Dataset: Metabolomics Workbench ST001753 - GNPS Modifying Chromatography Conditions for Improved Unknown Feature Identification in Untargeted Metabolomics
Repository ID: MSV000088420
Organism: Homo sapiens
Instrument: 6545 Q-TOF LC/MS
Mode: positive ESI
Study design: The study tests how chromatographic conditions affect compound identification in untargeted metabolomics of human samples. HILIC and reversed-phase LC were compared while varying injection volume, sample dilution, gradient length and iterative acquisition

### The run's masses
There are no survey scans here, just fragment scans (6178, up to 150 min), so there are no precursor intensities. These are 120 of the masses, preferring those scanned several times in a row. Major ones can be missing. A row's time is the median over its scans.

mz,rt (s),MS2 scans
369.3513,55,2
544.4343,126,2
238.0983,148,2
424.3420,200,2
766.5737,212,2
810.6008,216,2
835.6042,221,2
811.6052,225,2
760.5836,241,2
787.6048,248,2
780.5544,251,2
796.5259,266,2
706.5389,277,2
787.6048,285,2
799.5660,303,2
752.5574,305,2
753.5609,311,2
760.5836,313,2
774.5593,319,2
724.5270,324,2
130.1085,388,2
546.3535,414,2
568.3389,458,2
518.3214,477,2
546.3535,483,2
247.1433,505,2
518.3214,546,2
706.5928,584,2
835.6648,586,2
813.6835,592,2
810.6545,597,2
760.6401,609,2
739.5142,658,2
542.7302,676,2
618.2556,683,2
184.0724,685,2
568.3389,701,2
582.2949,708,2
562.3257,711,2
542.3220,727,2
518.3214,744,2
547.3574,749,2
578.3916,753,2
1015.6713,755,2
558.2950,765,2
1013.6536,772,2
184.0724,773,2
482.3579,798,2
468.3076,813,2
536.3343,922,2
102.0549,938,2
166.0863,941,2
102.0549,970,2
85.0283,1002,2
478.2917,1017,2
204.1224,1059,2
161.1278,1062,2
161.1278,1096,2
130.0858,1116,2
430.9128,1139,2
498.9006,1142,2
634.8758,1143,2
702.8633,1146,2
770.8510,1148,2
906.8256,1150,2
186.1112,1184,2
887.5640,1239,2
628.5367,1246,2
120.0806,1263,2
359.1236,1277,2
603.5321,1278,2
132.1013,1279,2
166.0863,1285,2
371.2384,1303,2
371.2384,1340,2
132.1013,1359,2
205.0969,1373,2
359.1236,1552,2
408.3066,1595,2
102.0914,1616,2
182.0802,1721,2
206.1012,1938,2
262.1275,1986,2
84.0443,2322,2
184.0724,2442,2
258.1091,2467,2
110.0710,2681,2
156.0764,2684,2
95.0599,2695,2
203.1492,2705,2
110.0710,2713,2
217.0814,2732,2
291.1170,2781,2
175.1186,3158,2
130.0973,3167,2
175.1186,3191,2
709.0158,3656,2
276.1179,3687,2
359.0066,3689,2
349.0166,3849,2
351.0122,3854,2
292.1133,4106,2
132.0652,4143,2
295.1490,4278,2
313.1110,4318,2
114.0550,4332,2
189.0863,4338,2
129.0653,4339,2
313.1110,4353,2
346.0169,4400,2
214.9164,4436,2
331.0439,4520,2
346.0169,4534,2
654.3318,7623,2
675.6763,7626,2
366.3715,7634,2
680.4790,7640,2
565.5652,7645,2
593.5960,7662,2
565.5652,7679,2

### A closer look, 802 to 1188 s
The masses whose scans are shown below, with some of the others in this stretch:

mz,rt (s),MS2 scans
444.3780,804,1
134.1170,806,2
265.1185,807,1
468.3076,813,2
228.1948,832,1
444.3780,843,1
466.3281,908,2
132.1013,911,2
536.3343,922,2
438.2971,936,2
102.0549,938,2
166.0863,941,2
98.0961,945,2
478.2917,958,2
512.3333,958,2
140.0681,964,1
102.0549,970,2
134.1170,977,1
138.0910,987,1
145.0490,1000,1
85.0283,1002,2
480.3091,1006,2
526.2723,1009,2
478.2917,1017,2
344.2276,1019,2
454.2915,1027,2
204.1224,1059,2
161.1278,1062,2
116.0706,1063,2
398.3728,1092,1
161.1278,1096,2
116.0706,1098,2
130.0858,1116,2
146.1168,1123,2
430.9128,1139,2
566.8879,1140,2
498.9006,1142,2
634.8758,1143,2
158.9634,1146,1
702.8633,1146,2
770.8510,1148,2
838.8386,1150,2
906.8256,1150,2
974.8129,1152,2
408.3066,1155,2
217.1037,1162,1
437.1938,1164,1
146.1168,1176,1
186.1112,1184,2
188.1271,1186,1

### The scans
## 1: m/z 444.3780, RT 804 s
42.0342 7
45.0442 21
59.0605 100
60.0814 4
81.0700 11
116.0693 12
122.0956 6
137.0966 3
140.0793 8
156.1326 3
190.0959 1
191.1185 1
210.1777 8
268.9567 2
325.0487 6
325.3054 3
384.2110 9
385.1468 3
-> Small ions: 122.0956 C8H12N+, 81.0700 C6H9+, 59.0605 C2H7N2+, 42.0342 C2H4N+. Candidate ion formulas, none certain: C24H50N3O4+ 0.28. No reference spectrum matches.

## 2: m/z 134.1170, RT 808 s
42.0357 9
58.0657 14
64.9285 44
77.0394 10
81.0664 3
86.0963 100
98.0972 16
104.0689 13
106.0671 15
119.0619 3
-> Ion formula probably C6H16NO2+. This spectrum alone may not be enough to confirm it.
Annotated peaks:
  58.0657 C3H8N+ (loss of C3H8O2)
  86.0963 C5H12N+ (loss of CH4O2)
  98.0972 C6H12N+ (loss of 2 H2O)

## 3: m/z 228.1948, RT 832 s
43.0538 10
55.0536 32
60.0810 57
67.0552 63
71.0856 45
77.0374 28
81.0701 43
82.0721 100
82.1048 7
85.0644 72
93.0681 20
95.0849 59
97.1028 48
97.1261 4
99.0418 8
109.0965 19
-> Composition C13H26NO2+; not identified further.
Annotated peaks:
  43.0538 C3H7+
  55.0536 C4H7+
  60.0810 C3H10N+
  71.0856 C5H11+
  77.0374 C6H5+
  81.0701 C6H9+
  85.0644 C5H9O+
  95.0849 C7H11+

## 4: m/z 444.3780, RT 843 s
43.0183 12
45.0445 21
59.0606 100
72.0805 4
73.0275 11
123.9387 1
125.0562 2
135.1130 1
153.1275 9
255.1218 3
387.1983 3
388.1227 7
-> Candidate ion formulas, none certain: C24H50N3O4+ 0.70. Top candidate: [M+H]+ of C24H49N3O4. Assuming C24H50N3O4+: fragments: 153.1275 C10H17O+, 73.0275 C3H5O2+, 59.0606 C2H7N2+, 43.0183 C2H3O+. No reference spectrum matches.

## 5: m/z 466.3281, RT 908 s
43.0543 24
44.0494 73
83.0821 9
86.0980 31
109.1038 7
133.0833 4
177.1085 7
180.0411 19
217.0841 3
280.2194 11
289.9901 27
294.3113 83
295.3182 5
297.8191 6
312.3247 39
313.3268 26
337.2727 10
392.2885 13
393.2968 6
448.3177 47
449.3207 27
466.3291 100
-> Ion formula probably C23H49NO6P+. This spectrum alone may not be enough to confirm it.

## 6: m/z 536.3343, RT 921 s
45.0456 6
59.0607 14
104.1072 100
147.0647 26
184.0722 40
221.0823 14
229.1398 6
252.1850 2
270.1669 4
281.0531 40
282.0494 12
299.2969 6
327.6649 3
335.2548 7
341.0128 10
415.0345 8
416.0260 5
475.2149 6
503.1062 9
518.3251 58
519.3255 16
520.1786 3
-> Precursor loses H2O to 518.3251. Small ions: 104.1072 C5H14NO+, 59.0607 C2H7N2+. Commonly read as 104.1072 (choline), though other structures fit. Formula: undetermined. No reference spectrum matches.

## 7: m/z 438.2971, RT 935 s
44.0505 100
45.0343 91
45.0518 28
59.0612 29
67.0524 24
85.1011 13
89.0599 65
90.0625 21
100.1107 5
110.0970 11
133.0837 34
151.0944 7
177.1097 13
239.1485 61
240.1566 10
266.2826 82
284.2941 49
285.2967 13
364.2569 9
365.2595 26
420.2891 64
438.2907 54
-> Small ions: 110.0970 C7H12N+, 89.0599 C4H9O2+, 85.1011 C6H13+, 59.0612 C2H7N2+, 45.0343 C2H5O+. Commonly read as 89.0599 (polyethylene glycol unit), though other structures fit. Formula: undetermined. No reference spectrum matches.

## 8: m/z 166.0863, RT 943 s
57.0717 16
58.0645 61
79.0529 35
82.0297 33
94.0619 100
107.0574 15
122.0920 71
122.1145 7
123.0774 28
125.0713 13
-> Small ions: 125.0713 C6H9N2O+, 58.0645 C3H8N+. Formula: undetermined. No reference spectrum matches.

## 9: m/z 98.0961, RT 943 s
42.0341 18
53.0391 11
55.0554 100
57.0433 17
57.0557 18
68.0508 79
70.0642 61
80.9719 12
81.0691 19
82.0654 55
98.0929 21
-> Ion formula probably C6H12N+. This spectrum alone may not be enough to confirm it.

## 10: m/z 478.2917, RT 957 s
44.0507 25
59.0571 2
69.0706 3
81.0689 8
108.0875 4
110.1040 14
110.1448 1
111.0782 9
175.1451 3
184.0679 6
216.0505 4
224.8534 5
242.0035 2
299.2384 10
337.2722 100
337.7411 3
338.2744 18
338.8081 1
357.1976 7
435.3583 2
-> Composition C23H45NO7P+; not identified further. Likely class: Glycerophospholipids.
Annotated peaks:
  81.0689 C6H9+
  337.2722 C21H37O3+

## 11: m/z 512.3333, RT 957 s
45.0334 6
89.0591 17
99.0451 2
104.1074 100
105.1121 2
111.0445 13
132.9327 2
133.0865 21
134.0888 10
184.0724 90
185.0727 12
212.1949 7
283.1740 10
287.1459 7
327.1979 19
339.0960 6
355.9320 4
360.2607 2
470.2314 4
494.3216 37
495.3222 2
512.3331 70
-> Tentatively the lipid LPC 16:0;O (C24H50NO8P, [M+H]+).
Annotated peaks:
  45.0334 C2H5O+
  89.0591 C4H9O2+
  104.1074 C5H14NO+
  111.0445 C6H7O2+
  133.0865 C6H13O3+
  184.0724 C5H15NO4P+
  494.3216 C24H49NO7P+ (loss of H2O)
  512.3331 precursor

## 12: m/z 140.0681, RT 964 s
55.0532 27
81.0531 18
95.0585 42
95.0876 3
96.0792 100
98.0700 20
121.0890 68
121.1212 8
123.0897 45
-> Precursor loses CO2 to 96.0792. Small ions: 55.0532 C4H7+. Formula: undetermined. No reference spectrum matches.

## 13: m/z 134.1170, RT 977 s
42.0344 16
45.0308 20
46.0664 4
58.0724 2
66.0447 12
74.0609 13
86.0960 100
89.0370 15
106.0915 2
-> Small ions: 86.0960 C5H12N+. Commonly read as 86.0960 (leucine or isoleucine immonium), though other structures fit. Candidate ion formulas, none certain: C6H16NO2+ 0.39. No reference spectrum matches.

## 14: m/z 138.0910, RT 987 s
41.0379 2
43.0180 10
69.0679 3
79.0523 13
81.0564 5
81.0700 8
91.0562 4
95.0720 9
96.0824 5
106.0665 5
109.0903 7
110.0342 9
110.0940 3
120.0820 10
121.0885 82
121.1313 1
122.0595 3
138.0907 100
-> Ion formula probably C8H12NO+. This spectrum alone may not be enough to confirm it.
Annotated peaks:
  43.0180 C2H3O+ (loss of C6H9N)
  81.0700 C6H9+ (loss of C2H3NO)
  121.0885 C8H11N+•
  122.0595 C7H8NO+ (loss of CH4)
  138.0907 precursor
Ranked candidates:
  0.06 2,4,6-Trimethylpyridine 1-oxide, Cc1cc(C)[n+]([O-])c(C)c1 as [M+H]+
  0.05 1-hydroxy-3,4,5-trimethylpyridin-1-ium, Cc1c[n+](O)cc(C)c1C as [M]+
  0.04 1-hydroxy-2,3,6-trimethylpyridin-1-ium, Cc1ccc(C)[n+](O)c1C as [M]+
  0.85 not listed

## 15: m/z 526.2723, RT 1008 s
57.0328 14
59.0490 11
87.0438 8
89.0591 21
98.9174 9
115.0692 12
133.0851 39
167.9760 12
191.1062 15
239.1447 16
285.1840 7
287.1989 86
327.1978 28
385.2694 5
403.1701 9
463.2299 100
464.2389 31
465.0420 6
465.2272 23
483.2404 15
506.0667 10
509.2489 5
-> Small ions: 89.0591 C4H9O2+, 87.0438 C4H7O2+, 59.0490 C3H7O+, 57.0328 C3H5O+. Commonly read as 89.0591 (polyethylene glycol unit), though other structures fit. Formula: undetermined. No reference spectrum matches.

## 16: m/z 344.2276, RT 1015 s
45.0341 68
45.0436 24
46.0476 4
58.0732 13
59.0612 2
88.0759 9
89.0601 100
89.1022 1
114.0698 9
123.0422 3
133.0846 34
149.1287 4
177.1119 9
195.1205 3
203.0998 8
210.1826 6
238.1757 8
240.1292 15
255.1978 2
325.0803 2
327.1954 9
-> Small ions: 89.0601 C4H9O2+, 88.0759 C4H10NO+, 45.0341 C2H5O+. Commonly read as 89.0601 (polyethylene glycol unit), though other structures fit. Formula: undetermined. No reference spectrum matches.

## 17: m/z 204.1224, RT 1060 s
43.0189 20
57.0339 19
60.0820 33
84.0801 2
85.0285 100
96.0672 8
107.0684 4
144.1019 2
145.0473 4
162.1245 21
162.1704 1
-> Putatively Acetylcarnitine (C9H18NO4, [M]+): CC(=O)OC(CC(=O)O)C[N+](C)(C)C. (Lipids and lipid-like molecules / Fatty Acyls).
Annotated peaks:
  57.0339 C3H5O+
  84.0801 C5H10N+
  85.0285 C4H5O2+ acylcarnitine marker
  144.1019 C7H14NO2+ (loss of C2H4O2)

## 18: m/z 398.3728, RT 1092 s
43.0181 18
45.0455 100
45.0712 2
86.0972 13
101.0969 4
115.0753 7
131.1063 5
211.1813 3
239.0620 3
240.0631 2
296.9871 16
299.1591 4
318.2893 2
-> Candidate ion formulas, none certain: C23H48N3O2+ 0.68. Top candidate: [M+H]+ of C23H47N3O2. Assuming C23H48N3O2+: fragments: 131.1063 C7H15O2+, 115.0753 C6H11O2+, 86.0972 C5H12N+, 43.0181 C2H3O+. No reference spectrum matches.

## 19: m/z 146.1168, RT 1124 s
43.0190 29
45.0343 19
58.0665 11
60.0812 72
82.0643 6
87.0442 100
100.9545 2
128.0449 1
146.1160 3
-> C7H16NO2+; most likely C7H16NO2 as [M]+. No structure assigned.
Annotated peaks:
  45.0343 C2H5O+
  60.0812 C3H10N+ (loss of C4H6O2)
  82.0643 C5H8N+
  87.0442 C4H7O2+ (loss of C3H9N)
  146.1160 precursor
Ranked candidates for C7H16NO2 [M]+:
  0.31 Deoxycarnitine, C[N+](C)(C)CCCC(=O)O
  0.10 Acetylcholine, CC(=O)OCC[N+](C)(C)C
  0.59 not listed

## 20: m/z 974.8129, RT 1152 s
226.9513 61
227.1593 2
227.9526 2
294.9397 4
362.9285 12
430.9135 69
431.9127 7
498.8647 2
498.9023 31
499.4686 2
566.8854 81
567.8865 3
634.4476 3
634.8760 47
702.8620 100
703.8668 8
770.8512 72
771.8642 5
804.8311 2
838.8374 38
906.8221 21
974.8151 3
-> Reads as salt cluster ion.

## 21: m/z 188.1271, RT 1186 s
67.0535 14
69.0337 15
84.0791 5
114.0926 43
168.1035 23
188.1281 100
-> Ion formula probably C9H18NO3+.

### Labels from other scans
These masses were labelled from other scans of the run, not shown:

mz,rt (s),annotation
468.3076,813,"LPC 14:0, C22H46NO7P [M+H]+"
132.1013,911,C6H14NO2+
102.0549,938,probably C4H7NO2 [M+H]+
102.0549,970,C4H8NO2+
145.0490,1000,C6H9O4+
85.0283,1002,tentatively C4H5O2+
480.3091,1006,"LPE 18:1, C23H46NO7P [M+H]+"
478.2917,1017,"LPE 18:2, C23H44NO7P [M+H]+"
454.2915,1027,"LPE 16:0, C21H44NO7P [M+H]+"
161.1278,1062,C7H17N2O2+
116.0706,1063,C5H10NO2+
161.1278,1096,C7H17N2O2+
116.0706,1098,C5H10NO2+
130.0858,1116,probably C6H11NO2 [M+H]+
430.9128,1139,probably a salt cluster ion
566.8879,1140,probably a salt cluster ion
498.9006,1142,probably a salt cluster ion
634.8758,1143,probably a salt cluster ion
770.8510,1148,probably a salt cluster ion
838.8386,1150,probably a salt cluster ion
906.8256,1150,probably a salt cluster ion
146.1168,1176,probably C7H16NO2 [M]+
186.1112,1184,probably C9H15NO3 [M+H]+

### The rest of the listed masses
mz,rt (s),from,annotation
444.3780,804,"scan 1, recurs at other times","not assigned (perhaps background, or a peak's tail)"
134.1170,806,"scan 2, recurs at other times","tentatively C6H16NO2+ (perhaps background, or a peak's tail)"
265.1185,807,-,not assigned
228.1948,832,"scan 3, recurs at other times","C13H26NO2+ (perhaps background, or a peak's tail)"
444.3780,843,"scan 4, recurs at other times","not assigned (perhaps background, or a peak's tail)"
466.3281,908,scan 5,tentatively C23H49NO6P+
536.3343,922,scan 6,not assigned
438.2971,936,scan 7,not assigned
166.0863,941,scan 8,not assigned
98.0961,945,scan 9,tentatively C6H12N+
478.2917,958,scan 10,C23H45NO7P+
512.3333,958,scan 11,"tentatively LPC 16:0;O, C24H50NO8P [M+H]+"
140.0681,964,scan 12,not assigned
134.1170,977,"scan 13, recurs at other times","not assigned (perhaps background, or a peak's tail)"
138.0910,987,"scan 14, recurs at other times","tentatively C8H12NO+ (perhaps background, or a peak's tail)"
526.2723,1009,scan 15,not assigned
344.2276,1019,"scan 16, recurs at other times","not assigned (perhaps background, or a peak's tail)"
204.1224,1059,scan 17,"putatively Acetylcarnitine, C9H18NO4 [M]+"
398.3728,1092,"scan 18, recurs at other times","not assigned (perhaps background, or a peak's tail)"
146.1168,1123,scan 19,probably C7H16NO2 [M]+
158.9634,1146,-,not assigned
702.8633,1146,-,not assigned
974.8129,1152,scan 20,probably a salt cluster ion
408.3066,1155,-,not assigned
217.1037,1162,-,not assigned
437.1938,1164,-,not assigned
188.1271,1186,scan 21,tentatively C9H18NO3+